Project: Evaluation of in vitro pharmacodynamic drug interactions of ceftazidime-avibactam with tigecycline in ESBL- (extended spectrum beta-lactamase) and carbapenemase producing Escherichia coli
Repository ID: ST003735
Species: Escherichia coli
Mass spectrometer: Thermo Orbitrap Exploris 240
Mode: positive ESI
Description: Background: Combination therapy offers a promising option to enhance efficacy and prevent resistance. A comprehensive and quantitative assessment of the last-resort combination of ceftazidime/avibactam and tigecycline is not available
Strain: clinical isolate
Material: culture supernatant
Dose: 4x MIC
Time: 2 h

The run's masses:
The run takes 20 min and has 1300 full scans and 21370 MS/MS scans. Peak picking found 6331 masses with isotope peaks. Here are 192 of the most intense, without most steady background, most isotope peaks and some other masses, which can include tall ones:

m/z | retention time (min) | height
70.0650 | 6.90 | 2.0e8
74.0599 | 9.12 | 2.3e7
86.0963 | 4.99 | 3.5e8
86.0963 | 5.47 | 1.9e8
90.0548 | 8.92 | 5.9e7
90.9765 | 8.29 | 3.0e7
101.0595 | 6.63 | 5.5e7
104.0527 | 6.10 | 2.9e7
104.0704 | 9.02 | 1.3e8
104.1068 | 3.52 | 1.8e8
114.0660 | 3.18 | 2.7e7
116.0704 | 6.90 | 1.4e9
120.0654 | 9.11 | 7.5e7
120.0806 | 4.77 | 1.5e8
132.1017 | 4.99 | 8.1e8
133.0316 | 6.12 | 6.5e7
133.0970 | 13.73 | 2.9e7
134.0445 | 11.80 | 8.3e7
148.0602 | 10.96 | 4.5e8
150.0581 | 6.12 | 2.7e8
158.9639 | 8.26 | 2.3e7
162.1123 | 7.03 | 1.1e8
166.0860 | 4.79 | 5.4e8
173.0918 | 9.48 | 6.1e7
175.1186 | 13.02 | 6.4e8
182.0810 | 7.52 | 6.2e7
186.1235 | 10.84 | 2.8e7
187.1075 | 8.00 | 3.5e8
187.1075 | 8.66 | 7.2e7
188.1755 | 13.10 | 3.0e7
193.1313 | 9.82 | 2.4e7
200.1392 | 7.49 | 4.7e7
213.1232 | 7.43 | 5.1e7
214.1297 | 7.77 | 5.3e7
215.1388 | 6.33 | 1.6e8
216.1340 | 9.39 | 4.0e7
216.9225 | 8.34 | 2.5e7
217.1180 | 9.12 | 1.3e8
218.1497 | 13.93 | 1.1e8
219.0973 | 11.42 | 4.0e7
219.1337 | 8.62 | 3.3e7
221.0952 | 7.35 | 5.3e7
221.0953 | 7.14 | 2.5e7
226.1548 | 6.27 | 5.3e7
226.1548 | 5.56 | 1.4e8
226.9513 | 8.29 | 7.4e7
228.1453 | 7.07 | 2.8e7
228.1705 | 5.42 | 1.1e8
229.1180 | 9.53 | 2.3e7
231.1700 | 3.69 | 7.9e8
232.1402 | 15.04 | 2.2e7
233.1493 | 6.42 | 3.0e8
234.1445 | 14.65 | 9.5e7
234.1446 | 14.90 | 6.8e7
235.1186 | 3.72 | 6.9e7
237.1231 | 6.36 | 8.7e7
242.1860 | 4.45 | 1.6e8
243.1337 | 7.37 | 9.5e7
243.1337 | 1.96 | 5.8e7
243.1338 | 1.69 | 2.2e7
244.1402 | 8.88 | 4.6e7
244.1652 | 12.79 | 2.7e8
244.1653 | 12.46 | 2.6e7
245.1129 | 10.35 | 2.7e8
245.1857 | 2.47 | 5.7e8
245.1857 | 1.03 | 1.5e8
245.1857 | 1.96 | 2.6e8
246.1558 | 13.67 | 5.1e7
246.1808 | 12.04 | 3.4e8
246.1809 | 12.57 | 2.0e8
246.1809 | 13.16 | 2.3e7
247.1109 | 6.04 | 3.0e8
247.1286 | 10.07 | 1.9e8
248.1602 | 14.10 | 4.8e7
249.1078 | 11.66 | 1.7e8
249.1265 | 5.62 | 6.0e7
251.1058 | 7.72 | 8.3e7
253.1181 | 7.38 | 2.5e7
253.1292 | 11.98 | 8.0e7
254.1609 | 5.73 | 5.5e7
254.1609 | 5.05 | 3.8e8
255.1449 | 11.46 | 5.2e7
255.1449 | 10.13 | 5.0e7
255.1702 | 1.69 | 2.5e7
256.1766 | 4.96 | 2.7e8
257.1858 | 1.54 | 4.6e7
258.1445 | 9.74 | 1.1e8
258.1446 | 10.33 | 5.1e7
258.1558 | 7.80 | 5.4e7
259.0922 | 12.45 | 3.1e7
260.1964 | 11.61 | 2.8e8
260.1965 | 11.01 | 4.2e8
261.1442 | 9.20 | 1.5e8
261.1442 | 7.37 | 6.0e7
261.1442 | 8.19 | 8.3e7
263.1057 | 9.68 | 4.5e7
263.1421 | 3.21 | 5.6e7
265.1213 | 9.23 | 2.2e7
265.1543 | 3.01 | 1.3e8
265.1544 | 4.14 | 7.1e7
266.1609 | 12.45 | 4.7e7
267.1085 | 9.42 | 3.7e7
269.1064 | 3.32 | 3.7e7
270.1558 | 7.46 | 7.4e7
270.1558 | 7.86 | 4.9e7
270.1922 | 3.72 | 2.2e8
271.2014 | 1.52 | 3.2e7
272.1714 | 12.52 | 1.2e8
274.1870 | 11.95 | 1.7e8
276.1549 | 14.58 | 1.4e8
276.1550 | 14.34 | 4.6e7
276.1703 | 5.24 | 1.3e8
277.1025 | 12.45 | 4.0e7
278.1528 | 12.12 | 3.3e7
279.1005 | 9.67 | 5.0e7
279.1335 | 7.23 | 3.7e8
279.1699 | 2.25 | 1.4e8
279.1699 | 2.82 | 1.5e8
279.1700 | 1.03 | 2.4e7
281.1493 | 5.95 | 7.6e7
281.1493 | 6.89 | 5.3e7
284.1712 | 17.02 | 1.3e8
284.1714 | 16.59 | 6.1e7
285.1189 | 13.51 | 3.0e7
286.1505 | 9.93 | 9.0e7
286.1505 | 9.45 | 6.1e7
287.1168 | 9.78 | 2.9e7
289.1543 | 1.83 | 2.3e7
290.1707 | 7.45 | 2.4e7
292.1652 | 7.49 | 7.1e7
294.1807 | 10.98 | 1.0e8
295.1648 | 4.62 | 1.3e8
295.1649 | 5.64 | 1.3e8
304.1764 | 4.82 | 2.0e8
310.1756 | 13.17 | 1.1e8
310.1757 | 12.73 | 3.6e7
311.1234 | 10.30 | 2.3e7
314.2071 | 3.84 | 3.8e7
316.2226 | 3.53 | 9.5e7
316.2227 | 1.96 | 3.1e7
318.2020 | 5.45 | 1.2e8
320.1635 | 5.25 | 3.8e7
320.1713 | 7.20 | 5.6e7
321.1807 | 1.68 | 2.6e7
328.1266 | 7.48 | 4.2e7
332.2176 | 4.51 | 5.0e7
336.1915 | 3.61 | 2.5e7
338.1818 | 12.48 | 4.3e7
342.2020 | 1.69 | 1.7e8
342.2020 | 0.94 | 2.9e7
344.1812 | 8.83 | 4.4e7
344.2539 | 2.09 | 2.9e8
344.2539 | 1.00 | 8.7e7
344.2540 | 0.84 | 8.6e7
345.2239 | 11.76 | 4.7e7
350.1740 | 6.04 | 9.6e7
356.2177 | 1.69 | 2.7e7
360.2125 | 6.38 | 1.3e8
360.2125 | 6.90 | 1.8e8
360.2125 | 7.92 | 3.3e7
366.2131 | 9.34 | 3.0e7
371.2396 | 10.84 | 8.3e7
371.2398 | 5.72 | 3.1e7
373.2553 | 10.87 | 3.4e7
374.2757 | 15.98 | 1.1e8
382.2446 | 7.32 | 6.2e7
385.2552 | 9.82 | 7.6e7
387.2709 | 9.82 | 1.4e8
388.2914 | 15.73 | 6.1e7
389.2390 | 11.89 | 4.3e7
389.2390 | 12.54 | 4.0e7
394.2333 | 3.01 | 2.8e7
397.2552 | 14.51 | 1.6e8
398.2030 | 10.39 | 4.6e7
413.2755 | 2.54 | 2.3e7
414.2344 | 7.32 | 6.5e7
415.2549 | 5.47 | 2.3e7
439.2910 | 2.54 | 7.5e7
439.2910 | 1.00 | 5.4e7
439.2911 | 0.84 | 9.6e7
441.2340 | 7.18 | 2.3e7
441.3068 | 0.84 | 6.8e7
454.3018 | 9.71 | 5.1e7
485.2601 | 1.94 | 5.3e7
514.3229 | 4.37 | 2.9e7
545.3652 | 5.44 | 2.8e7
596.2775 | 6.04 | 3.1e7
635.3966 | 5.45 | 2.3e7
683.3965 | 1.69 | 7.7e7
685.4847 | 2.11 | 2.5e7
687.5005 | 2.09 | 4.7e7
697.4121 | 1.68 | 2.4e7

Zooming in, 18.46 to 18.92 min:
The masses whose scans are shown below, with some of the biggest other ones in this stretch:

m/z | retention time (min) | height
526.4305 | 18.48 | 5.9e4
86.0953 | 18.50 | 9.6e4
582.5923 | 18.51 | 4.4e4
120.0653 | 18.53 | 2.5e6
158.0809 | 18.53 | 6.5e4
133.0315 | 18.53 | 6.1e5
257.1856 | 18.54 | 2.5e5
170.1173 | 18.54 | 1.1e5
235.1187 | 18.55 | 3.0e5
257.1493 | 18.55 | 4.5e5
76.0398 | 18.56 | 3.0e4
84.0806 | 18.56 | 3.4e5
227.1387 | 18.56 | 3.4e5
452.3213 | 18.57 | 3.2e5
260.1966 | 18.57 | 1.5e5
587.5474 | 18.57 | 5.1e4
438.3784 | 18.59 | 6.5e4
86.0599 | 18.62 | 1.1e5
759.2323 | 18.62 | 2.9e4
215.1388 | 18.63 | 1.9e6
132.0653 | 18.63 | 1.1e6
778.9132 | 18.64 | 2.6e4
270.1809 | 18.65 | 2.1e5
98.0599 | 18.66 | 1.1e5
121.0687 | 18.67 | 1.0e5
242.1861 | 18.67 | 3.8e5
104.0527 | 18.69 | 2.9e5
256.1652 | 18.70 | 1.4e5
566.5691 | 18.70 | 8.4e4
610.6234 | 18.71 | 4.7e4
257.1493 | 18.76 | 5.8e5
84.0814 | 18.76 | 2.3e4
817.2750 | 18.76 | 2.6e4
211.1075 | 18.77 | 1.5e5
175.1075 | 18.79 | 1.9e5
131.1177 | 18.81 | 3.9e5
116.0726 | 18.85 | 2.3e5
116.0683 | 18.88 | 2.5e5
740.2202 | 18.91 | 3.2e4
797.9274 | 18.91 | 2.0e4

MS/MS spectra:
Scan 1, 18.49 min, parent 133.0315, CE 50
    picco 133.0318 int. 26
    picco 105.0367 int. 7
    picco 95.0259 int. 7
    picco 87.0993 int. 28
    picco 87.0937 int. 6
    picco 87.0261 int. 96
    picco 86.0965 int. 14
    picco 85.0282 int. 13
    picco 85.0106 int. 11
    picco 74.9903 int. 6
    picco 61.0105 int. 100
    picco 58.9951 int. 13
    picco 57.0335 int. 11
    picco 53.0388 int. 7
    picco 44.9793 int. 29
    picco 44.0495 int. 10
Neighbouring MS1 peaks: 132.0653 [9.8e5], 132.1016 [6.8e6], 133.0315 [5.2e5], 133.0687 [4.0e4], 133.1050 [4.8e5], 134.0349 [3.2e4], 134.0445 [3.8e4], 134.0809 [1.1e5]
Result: Neutral losses: CH2O2 to 87.0261. By mass alone: 85.0282 C4H5O2+, 57.0335 C3H5O+, 53.0388 C4H5+. The spectrum may be mixed.

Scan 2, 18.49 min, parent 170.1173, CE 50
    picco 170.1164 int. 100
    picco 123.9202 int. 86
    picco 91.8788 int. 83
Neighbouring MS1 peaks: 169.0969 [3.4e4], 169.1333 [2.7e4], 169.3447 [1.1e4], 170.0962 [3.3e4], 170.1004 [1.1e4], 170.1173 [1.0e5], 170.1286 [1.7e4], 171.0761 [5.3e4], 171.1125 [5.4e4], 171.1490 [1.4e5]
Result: Composition C9H16NO2+; not identified further. A better scan would help confirm this.

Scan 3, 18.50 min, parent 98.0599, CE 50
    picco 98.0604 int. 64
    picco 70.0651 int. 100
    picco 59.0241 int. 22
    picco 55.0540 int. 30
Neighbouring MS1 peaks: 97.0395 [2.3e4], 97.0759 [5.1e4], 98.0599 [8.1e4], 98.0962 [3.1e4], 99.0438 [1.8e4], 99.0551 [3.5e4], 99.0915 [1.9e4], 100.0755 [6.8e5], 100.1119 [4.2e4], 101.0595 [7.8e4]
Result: Likely formula C5H7NO ([M+H]+, ion C5H8NO+). (p = 0.75).
Peaks: 98.0604 precursor; 70.0651 C4H8N+ loss of CO; 55.0540 C4H7+ loss of HNCO

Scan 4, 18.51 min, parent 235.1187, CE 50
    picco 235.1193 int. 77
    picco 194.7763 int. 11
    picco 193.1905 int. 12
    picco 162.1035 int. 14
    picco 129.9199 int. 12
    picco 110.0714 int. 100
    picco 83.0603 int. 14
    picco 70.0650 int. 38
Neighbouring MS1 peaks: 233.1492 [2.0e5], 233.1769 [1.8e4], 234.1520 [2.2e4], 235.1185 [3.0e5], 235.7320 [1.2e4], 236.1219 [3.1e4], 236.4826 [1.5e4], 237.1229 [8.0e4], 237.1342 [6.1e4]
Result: Likely Cyclo(his-pro), O=C1C(Cc2cnc[nH]2)N=C(O)C2CCCN12 (C11H14N4O2, [M+H]+). (p = 0.83).
Chance of each structure for C11H14N4O2 [M+H]+: Cyclo(his-pro), O=C1C(Cc2cnc[nH]2)N=C(O)C2CCCN12 (0.83); other (0.17)
Peaks: 235.1193 precursor; 110.0714 C5H8N3+ histidine immonium; 83.0603 C4H7N2+ from *Cc1cnc[nH]1; 70.0650 C4H8N+ pyrrolinium (proline/pyrrolidine immonium)

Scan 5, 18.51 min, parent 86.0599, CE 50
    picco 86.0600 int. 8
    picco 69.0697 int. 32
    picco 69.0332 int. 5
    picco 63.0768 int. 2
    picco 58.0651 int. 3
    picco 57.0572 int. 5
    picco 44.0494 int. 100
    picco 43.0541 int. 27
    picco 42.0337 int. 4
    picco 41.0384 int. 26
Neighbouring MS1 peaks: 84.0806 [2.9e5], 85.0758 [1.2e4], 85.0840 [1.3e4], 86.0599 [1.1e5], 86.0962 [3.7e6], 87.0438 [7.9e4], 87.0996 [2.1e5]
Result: Likely formula C4H7NO ([M+H]+, ion C4H8NO+). (p = 0.90) The spectrum may be mixed.
Chance of each structure for C4H7NO [M+H]+: pyrrolidin-3-one, O=C1CCNC1 (0.10); 2-methylazetidin-3-one, CC1NCC1=O (0.03); other (0.87)
Peaks: 86.0600 precursor; 69.0332 C4H5O+ loss of NH3; 44.0494 C2H6N+ loss of C2H2O; 43.0541 C3H7+ loss of HNCO; 42.0337 C2H4N+ loss of C2H4O; 41.0384 C3H5+ loss of CH3NO

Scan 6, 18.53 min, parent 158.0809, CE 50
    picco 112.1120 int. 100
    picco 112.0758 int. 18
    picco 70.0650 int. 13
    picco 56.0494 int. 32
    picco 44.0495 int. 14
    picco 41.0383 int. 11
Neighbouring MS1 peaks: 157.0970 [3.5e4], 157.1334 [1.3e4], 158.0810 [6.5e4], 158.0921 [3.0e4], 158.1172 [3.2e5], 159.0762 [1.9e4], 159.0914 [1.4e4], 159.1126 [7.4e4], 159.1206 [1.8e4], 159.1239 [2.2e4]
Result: Likely formula C7H11NO3 ([M+H]+, ion C7H12NO3+). The spectrum may be mixed.

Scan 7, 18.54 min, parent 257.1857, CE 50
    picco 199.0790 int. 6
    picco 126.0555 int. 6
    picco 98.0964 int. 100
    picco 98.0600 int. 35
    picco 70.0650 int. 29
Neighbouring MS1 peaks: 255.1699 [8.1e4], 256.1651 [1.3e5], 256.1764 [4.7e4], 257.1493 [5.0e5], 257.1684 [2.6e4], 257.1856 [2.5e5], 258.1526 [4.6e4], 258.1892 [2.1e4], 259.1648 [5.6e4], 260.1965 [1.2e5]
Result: Ion formula probably C13H25N2O3+. (p = 0.83) The spectrum may be mixed.
Peaks: 126.0555 C6H8NO2+ loss of C7H17NO; 98.0964 C6H12N+ loss of C7H13NO3; 98.0600 C5H8NO+ loss of C8H17NO2; 70.0650 C4H8N+ loss of C9H17NO3

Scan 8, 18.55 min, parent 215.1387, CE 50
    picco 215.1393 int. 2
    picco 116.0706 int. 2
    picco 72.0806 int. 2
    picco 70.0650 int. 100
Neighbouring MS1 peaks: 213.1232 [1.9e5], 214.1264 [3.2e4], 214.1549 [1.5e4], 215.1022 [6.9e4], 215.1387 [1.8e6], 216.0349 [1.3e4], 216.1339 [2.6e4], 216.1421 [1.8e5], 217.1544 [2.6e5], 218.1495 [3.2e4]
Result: [M+H]+ of C10H18N2O3; probably H-Pro-Val-OH, CC(C)C(NC(=O)C1CCCN1)C(=O)O or a near isomer. (p = 0.78). Likely class: Carboxylic acids and derivatives.
Peaks: 215.1393 precursor; 70.0650 C4H8N+ loss of C6H11NO3

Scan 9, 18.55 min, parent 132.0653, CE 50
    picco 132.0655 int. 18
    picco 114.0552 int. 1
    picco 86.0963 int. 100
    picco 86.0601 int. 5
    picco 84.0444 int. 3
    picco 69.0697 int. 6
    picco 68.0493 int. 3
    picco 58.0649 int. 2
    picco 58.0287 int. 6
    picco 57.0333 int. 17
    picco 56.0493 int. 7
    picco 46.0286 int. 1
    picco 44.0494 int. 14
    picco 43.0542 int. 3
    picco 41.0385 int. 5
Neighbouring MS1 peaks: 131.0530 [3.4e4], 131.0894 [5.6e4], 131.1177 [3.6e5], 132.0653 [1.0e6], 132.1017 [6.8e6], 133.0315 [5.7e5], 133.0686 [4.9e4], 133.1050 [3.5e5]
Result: Composition C5H10NO3+; not identified further. Much of the strong signal is not assigned to this ion. The spectrum may be mixed.

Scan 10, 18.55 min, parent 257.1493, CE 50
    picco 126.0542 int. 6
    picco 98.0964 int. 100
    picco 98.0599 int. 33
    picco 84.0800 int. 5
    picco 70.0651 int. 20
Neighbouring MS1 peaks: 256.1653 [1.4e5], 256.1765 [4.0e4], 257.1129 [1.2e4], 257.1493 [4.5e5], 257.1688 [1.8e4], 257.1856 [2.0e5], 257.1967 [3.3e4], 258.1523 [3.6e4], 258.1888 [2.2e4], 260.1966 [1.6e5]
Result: Likely formula C12H20N2O4 ([M+H]+, ion C12H21N2O4+). (p = 0.76). Likely class: Carboxylic acids and derivatives.
Chance of each structure for C12H20N2O4 [M+H]+: CCC(C)C(NC(=O)CN1CCCC1=O)C(=O)O (0.10); CC(C)CC(NC(=O)C1CCCN1C=O)C(=O)O (in silico) (0.06); CCC(C)C(NC(=O)C1CCCN1C=O)C(=O)O (in silico) (0.05); CC(C)CC(NC(=O)CN1CCCC1=O)C(=O)O (0.03); other (0.76)
Peaks: 126.0542 C6H8NO2+ loss of C6H13NO2; 98.0964 C6H12N+ loss of C6H9NO4; 98.0599 C5H8NO+ loss of C7H13NO3; 84.0800 C5H10N+ loss of C7H11NO4; 70.0651 C4H8N+ loss of C8H13NO4

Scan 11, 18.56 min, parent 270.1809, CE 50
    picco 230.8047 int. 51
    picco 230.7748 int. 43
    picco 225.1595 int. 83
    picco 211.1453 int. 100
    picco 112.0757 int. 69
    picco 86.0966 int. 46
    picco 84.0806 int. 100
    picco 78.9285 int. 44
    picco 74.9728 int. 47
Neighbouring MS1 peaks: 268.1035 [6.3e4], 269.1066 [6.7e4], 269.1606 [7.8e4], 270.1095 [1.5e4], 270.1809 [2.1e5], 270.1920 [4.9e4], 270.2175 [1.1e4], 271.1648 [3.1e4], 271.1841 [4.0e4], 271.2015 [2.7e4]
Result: Composition C13H24N3O3+; not identified further. (p = 0.92). Likely class: Carboxylic acids and derivatives. A better scan would help confirm this.
Peaks: 225.1595 C12H21N2O2+ loss of CH3NO; 112.0757 C6H10NO+ loss of C7H14N2O2; 86.0966 C5H12N+ loss of C8H12N2O3; 84.0806 C5H10N+ loss of C8H14N2O3

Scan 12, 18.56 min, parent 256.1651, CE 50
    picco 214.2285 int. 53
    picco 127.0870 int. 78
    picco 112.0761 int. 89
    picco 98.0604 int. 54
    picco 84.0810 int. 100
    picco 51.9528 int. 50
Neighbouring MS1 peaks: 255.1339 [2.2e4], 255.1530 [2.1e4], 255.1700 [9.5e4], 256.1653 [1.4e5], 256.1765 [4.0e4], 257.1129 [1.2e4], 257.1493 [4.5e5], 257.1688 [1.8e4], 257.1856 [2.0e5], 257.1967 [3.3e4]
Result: Likely formula C12H21N3O3 ([M+H]+, ion C12H22N3O3+). (p = 0.80).
Peaks: 127.0870 C6H11N2O+ loss of C6H11NO2; 112.0761 C6H10NO+ loss of C6H12N2O2; 98.0604 C5H8NO+ loss of C7H14N2O2; 84.0810 C5H10N+ loss of C7H12N2O3

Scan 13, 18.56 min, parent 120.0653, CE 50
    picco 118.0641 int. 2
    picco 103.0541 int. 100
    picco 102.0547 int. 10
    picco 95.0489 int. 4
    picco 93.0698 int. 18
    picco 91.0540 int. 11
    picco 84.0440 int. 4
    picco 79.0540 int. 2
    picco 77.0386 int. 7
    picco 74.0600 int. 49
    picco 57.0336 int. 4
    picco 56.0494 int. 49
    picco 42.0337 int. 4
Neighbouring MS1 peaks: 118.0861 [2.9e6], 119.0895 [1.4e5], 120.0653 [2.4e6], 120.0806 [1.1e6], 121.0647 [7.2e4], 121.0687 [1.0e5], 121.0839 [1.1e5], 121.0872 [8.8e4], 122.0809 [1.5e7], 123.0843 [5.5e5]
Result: Composition C4H10NO3+; not identified further.

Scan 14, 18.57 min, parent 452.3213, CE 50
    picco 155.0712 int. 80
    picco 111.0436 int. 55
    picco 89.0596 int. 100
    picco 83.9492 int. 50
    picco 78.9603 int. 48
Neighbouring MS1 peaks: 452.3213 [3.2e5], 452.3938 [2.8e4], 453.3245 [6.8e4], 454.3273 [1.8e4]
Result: Ion formula probably C22H46NO8+.

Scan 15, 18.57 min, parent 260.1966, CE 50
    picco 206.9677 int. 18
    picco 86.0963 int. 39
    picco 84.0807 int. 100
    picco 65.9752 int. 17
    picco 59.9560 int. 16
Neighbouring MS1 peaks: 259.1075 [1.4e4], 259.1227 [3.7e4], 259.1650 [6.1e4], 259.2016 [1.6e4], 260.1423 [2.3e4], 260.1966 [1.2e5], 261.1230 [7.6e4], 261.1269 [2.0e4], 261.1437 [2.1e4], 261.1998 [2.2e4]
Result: [M+H]+ of C12H25N3O3; probably H-Lys-Leu-OH, CC(C)CC(NC(=O)C(N)CCCCN)C(=O)O or a near isomer. (p = 0.71). Likely class: Carboxylic acids and derivatives.
Chance of each structure for C12H25N3O3 [M+H]+: H-Lys-Leu-OH, CC(C)CC(NC(=O)C(N)CCCCN)C(=O)O (0.29); other (0.71)
Peaks: 86.0963 C5H12N+ loss of C7H14N2O3; 84.0807 C5H10N+ loss of C7H16N2O3

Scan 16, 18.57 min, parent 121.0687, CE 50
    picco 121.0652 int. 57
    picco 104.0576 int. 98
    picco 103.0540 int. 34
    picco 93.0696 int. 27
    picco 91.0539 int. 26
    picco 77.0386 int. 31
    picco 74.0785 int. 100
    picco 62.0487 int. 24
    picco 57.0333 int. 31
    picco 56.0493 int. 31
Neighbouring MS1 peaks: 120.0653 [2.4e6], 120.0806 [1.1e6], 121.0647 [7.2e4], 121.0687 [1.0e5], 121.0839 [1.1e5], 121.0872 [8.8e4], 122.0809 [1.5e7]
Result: Composition C4H10NO3+; not identified further. The selected precursor is its M+1 isotope peak. The spectrum may be mixed.

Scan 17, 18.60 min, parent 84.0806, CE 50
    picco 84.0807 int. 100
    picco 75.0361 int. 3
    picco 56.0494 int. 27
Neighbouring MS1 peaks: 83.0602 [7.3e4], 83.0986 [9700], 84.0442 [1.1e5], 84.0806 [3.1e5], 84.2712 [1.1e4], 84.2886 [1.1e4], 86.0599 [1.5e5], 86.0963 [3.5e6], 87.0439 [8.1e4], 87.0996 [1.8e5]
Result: Likely formula C5H9N ([M+H]+, ion C5H10N+). A better scan would help confirm this. (p = 0.82).
Chance of each structure for C5H11NO [M+H-H2O]+: Prolinol, OCC1CCCN1 (0.17); other (0.83)
Peaks: 84.0807 precursor; 56.0494 C3H6N+ loss of C2H4

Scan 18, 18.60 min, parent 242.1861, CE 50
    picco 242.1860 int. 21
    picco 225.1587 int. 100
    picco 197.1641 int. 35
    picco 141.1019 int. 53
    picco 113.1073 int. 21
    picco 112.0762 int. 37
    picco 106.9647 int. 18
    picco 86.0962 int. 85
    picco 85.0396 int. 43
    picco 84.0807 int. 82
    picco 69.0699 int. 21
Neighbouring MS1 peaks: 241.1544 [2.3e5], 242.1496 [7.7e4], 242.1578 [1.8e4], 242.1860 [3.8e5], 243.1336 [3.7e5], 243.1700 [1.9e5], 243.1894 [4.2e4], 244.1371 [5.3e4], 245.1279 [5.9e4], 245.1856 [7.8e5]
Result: Likely formula C12H23N3O2 ([M+H]+, ion C12H24N3O2+). (p = 0.74).
Chance of each structure for C12H23N3O2 [M+H]+: 3-(4-aminobutyl)-6-(2-methylpropyl)piperazine-2,5-dione, CC(C)CC1NC(=O)C(CCCCN)NC1=O (0.34); 3-(4-aminobutyl)-6-[(2S)-butan-2-yl]piperazine-2,5-dione, CCC(C)C1NC(=O)C(CCCCN)NC1=O (in silico) (0.12); other (0.54)
Peaks: 242.1860 precursor; 225.1587 C12H21N2O2+ loss of NH3; 197.1641 C11H21N2O+ loss of CH3NO; 141.1019 C7H13N2O+ loss of C5H11NO; 113.1073 C6H13N2+ loss of C6H11NO2; 112.0762 C6H10NO+ loss of C6H14N2O; 86.0962 C5H12N+ loss of C7H12N2O2; 85.0396 C3H5N2O+ loss of C9H19NO; 84.0807 C5H10N+ loss of C7H14N2O2; 69.0699 C5H9+ loss of C7H15N3O2

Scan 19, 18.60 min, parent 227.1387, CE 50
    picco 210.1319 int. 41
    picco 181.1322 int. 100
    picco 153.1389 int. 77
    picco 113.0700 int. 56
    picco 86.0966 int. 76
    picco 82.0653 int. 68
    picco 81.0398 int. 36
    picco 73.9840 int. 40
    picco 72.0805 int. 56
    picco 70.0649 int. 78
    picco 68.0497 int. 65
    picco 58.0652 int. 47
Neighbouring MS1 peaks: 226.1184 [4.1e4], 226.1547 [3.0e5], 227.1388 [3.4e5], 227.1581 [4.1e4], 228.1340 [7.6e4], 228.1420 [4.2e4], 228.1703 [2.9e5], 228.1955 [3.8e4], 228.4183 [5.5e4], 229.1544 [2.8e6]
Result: Likely formula C11H18N2O3 ([M+H]+, ion C11H19N2O3+). (p = 0.95). Likely class: Carboxylic acids and derivatives.
Chance of each structure for C11H18N2O3 [M+H]+: cyclo(L-Leu-L-4-Hyp), CC(C)CC1NC(=O)C2CC(O)CN2C1=O (0.12); CC(C)CC1NC(=O)C2C(O)CCN2C1=O (0.10); CCC(C)C1NC(=O)C2C(O)CCN2C1=O (0.07); CCC(C)C1NC(=O)C2CCC(O)N2C1=O (0.04); Staphyloamide A, CCC(C)C1NC(=O)C2(O)CCCN2C1=O (0.04); other (0.63)
Peaks: 153.1389 C9H17N2+ loss of C2H2O3; 113.0700 C5H9N2O+ loss of C6H10O2; 86.0966 C5H12N+ loss of C6H7NO3; 82.0653 C5H8N+ loss of C6H11NO3; 72.0805 C4H10N+ loss of C7H9NO3; 70.0649 C4H8N+ loss of C7H11NO3; 68.0497 C4H6N+ loss of C7H13NO3; 58.0652 C3H8N+ loss of C8H11NO3

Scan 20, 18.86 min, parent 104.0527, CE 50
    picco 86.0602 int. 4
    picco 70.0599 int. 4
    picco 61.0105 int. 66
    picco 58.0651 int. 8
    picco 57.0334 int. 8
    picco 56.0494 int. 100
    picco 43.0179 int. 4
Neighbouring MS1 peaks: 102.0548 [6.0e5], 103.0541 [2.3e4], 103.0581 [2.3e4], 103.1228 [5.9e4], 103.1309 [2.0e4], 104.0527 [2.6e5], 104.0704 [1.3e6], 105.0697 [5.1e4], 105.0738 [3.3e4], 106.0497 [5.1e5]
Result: Composition C4H10NS+; not identified further. Possibly formed in the source. (p = 1.00).
Peaks: 61.0105 C2H5S+ loss of C2H5N; 58.0651 C3H8N+ loss of CH2S; 56.0494 C3H6N+ loss of CH4S

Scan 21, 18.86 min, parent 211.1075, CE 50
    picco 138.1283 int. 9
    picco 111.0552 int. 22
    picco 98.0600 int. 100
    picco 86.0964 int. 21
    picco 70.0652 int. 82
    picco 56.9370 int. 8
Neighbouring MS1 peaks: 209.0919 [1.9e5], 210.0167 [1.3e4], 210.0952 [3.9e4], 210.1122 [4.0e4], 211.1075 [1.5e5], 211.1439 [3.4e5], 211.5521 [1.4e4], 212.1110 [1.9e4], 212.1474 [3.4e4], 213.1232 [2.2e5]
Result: Composition C10H15N2O3+; not identified further. (p = 0.99).
Chance of each structure for C10H14N2O3 [M+H]+: Cyclic-Pro-hyp, O=C1C2CC(O)CN2C(=O)C2CCCN12 (0.11); other (0.89)
Peaks: 111.0552 C5H7N2O+ loss of C5H8O2; 98.0600 C5H8NO+ loss of C5H7NO2; 86.0964 C5H12N+ loss of C5H3NO3; 70.0652 C4H8N+ loss of C6H7NO3

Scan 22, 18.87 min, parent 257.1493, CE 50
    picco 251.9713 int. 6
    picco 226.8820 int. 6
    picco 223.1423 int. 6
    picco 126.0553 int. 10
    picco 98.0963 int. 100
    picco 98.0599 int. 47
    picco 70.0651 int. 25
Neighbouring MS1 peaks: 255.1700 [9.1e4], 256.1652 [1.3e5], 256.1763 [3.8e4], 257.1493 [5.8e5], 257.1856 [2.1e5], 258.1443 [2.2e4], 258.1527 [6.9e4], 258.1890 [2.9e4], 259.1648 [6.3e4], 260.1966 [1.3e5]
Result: Likely formula C12H20N2O4 ([M+H]+, ion C12H21N2O4+). (p = 0.75). Likely class: Carboxylic acids and derivatives.
Chance of each structure for C12H20N2O4 [M+H]+: CCC(C)C(NC(=O)CN1CCCC1=O)C(=O)O (0.10); CC(C)CC(NC(=O)C1CCCN1C=O)C(=O)O (in silico) (0.06); CCC(C)C(NC(=O)C1CCCN1C=O)C(=O)O (in silico) (0.05); CC(C)CC(NC(=O)CN1CCCC1=O)C(=O)O (0.03); other (0.76)
Peaks: 126.0553 C6H8NO2+ loss of C6H13NO2; 98.0963 C6H12N+ loss of C6H9NO4; 98.0599 C5H8NO+ loss of C7H13NO3; 70.0651 C4H8N+ loss of C8H13NO4

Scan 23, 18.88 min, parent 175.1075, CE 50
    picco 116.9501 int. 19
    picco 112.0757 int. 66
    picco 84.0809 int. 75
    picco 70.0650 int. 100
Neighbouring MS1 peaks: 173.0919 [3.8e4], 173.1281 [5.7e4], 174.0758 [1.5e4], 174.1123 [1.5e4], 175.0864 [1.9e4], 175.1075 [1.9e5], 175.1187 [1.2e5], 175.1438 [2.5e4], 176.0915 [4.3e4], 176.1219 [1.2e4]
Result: Composition C7H15N2O3+; not identified further. (p = 0.99). Likely class: Carboxylic acids and derivatives.
Chance of each structure for C7H14N2O3 [M+H]+: N-epsilon-Formyl-L-lysine, NC(CCCCNC=O)C(=O)O (0.20); other (0.80)
Peaks: 112.0757 C6H10NO+ loss of CH5NO2; 84.0809 C5H10N+ loss of C2H5NO3; 70.0650 C4H8N+ loss of C3H7NO3

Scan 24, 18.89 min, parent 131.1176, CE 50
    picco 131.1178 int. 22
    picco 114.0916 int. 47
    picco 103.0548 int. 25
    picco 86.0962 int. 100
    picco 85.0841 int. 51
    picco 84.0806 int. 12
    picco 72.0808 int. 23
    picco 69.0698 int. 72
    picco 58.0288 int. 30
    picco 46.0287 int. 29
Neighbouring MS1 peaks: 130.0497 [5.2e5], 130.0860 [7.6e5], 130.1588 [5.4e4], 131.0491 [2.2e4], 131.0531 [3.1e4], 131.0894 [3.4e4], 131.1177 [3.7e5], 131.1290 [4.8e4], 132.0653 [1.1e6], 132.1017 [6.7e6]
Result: Likely formula C6H14N2O ([M+H]+, ion C6H15N2O+). (p = 0.97). Likely class: Carboxylic acids and derivatives.
Chance of each structure for C6H14N2O [M+H]+: N-(5-aminopentyl)formamide, NCCCCCNC=O (0.45); other (0.55)
Peaks: 131.1178 precursor; 114.0916 C6H12NO+ loss of NH3; 86.0962 C5H12N+ loss of CH3NO; 84.0806 C5H10N+ loss of CH5NO; 72.0808 C4H10N+ loss of C2H5NO; 69.0698 C5H9+ loss of CH6N2O; 58.0288 C2H4NO+ loss of C4H11N; 46.0287 CH4NO+ loss of C5H11N

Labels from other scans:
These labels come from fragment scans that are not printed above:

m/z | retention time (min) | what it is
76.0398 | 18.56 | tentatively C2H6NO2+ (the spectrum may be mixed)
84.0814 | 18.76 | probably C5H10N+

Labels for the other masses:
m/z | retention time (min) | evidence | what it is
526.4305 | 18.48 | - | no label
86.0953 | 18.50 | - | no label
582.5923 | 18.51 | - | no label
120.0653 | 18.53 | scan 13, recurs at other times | probably C4H10NO3+ (perhaps background, or a peak's tail)
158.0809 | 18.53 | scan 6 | probably C7H11NO3 [M+H]+ (the spectrum may be mixed)
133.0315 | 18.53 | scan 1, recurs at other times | no label (perhaps background, or a peak's tail)
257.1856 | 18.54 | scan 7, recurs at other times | tentatively C13H25N2O3+ (the spectrum may be mixed) (perhaps background, or a peak's tail)
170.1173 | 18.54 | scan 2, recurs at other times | probably C9H16NO2+ (perhaps background, or a peak's tail)
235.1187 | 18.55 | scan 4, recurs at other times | likely Cyclo(his-pro), C11H14N4O2 [M+H]+ (perhaps background, or a peak's tail)
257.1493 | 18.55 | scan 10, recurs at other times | probably C12H20N2O4 [M+H]+ (perhaps background, or a peak's tail)
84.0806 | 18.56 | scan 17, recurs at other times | probably C5H9N [M+H]+ (perhaps background, or a peak's tail)
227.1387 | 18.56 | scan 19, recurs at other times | probably C11H18N2O3 [M+H]+ (perhaps background, or a peak's tail)
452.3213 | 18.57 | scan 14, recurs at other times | tentatively C22H46NO8+ (perhaps background, or a peak's tail)
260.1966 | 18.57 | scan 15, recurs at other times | likely H-Lys-Leu-OH or an isomer, C12H25N3O3 [M+H]+ (perhaps background, or a peak's tail)
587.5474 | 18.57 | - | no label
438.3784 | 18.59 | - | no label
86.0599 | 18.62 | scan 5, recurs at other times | probably C4H7NO [M+H]+ (the spectrum may be mixed) (perhaps background, or a peak's tail)
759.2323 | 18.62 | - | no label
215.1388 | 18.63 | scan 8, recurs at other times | likely H-Pro-Val-OH or an isomer, C10H18N2O3 [M+H]+ (perhaps background, or a peak's tail)
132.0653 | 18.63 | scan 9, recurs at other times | probably C5H10NO3+ (the spectrum may be mixed) (perhaps background, or a peak's tail)
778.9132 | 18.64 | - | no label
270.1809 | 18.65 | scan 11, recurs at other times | probably C13H24N3O3+ (perhaps background, or a peak's tail)
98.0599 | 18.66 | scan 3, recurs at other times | probably C5H7NO [M+H]+ (perhaps background, or a peak's tail)
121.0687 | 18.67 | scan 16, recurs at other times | perhaps an isotope peak of C4H10NO3+ (perhaps background, or a peak's tail)
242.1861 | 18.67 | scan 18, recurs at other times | probably C12H23N3O2 [M+H]+ (perhaps background, or a peak's tail)
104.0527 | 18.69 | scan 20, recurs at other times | C4H10NS+ (perhaps background, or a peak's tail)
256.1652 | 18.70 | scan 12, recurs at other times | probably C12H21N3O3 [M+H]+ (perhaps background, or a peak's tail)
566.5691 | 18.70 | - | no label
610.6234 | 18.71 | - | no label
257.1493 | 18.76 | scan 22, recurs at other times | probably C12H20N2O4 [M+H]+ (perhaps background, or a peak's tail)
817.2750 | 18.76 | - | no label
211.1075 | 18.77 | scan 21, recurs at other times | C10H15N2O3+ (perhaps background, or a peak's tail)
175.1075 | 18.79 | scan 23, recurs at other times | C7H15N2O3+ (perhaps background, or a peak's tail)
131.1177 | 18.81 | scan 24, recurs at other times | probably C6H14N2O [M+H]+ (perhaps background, or a peak's tail)
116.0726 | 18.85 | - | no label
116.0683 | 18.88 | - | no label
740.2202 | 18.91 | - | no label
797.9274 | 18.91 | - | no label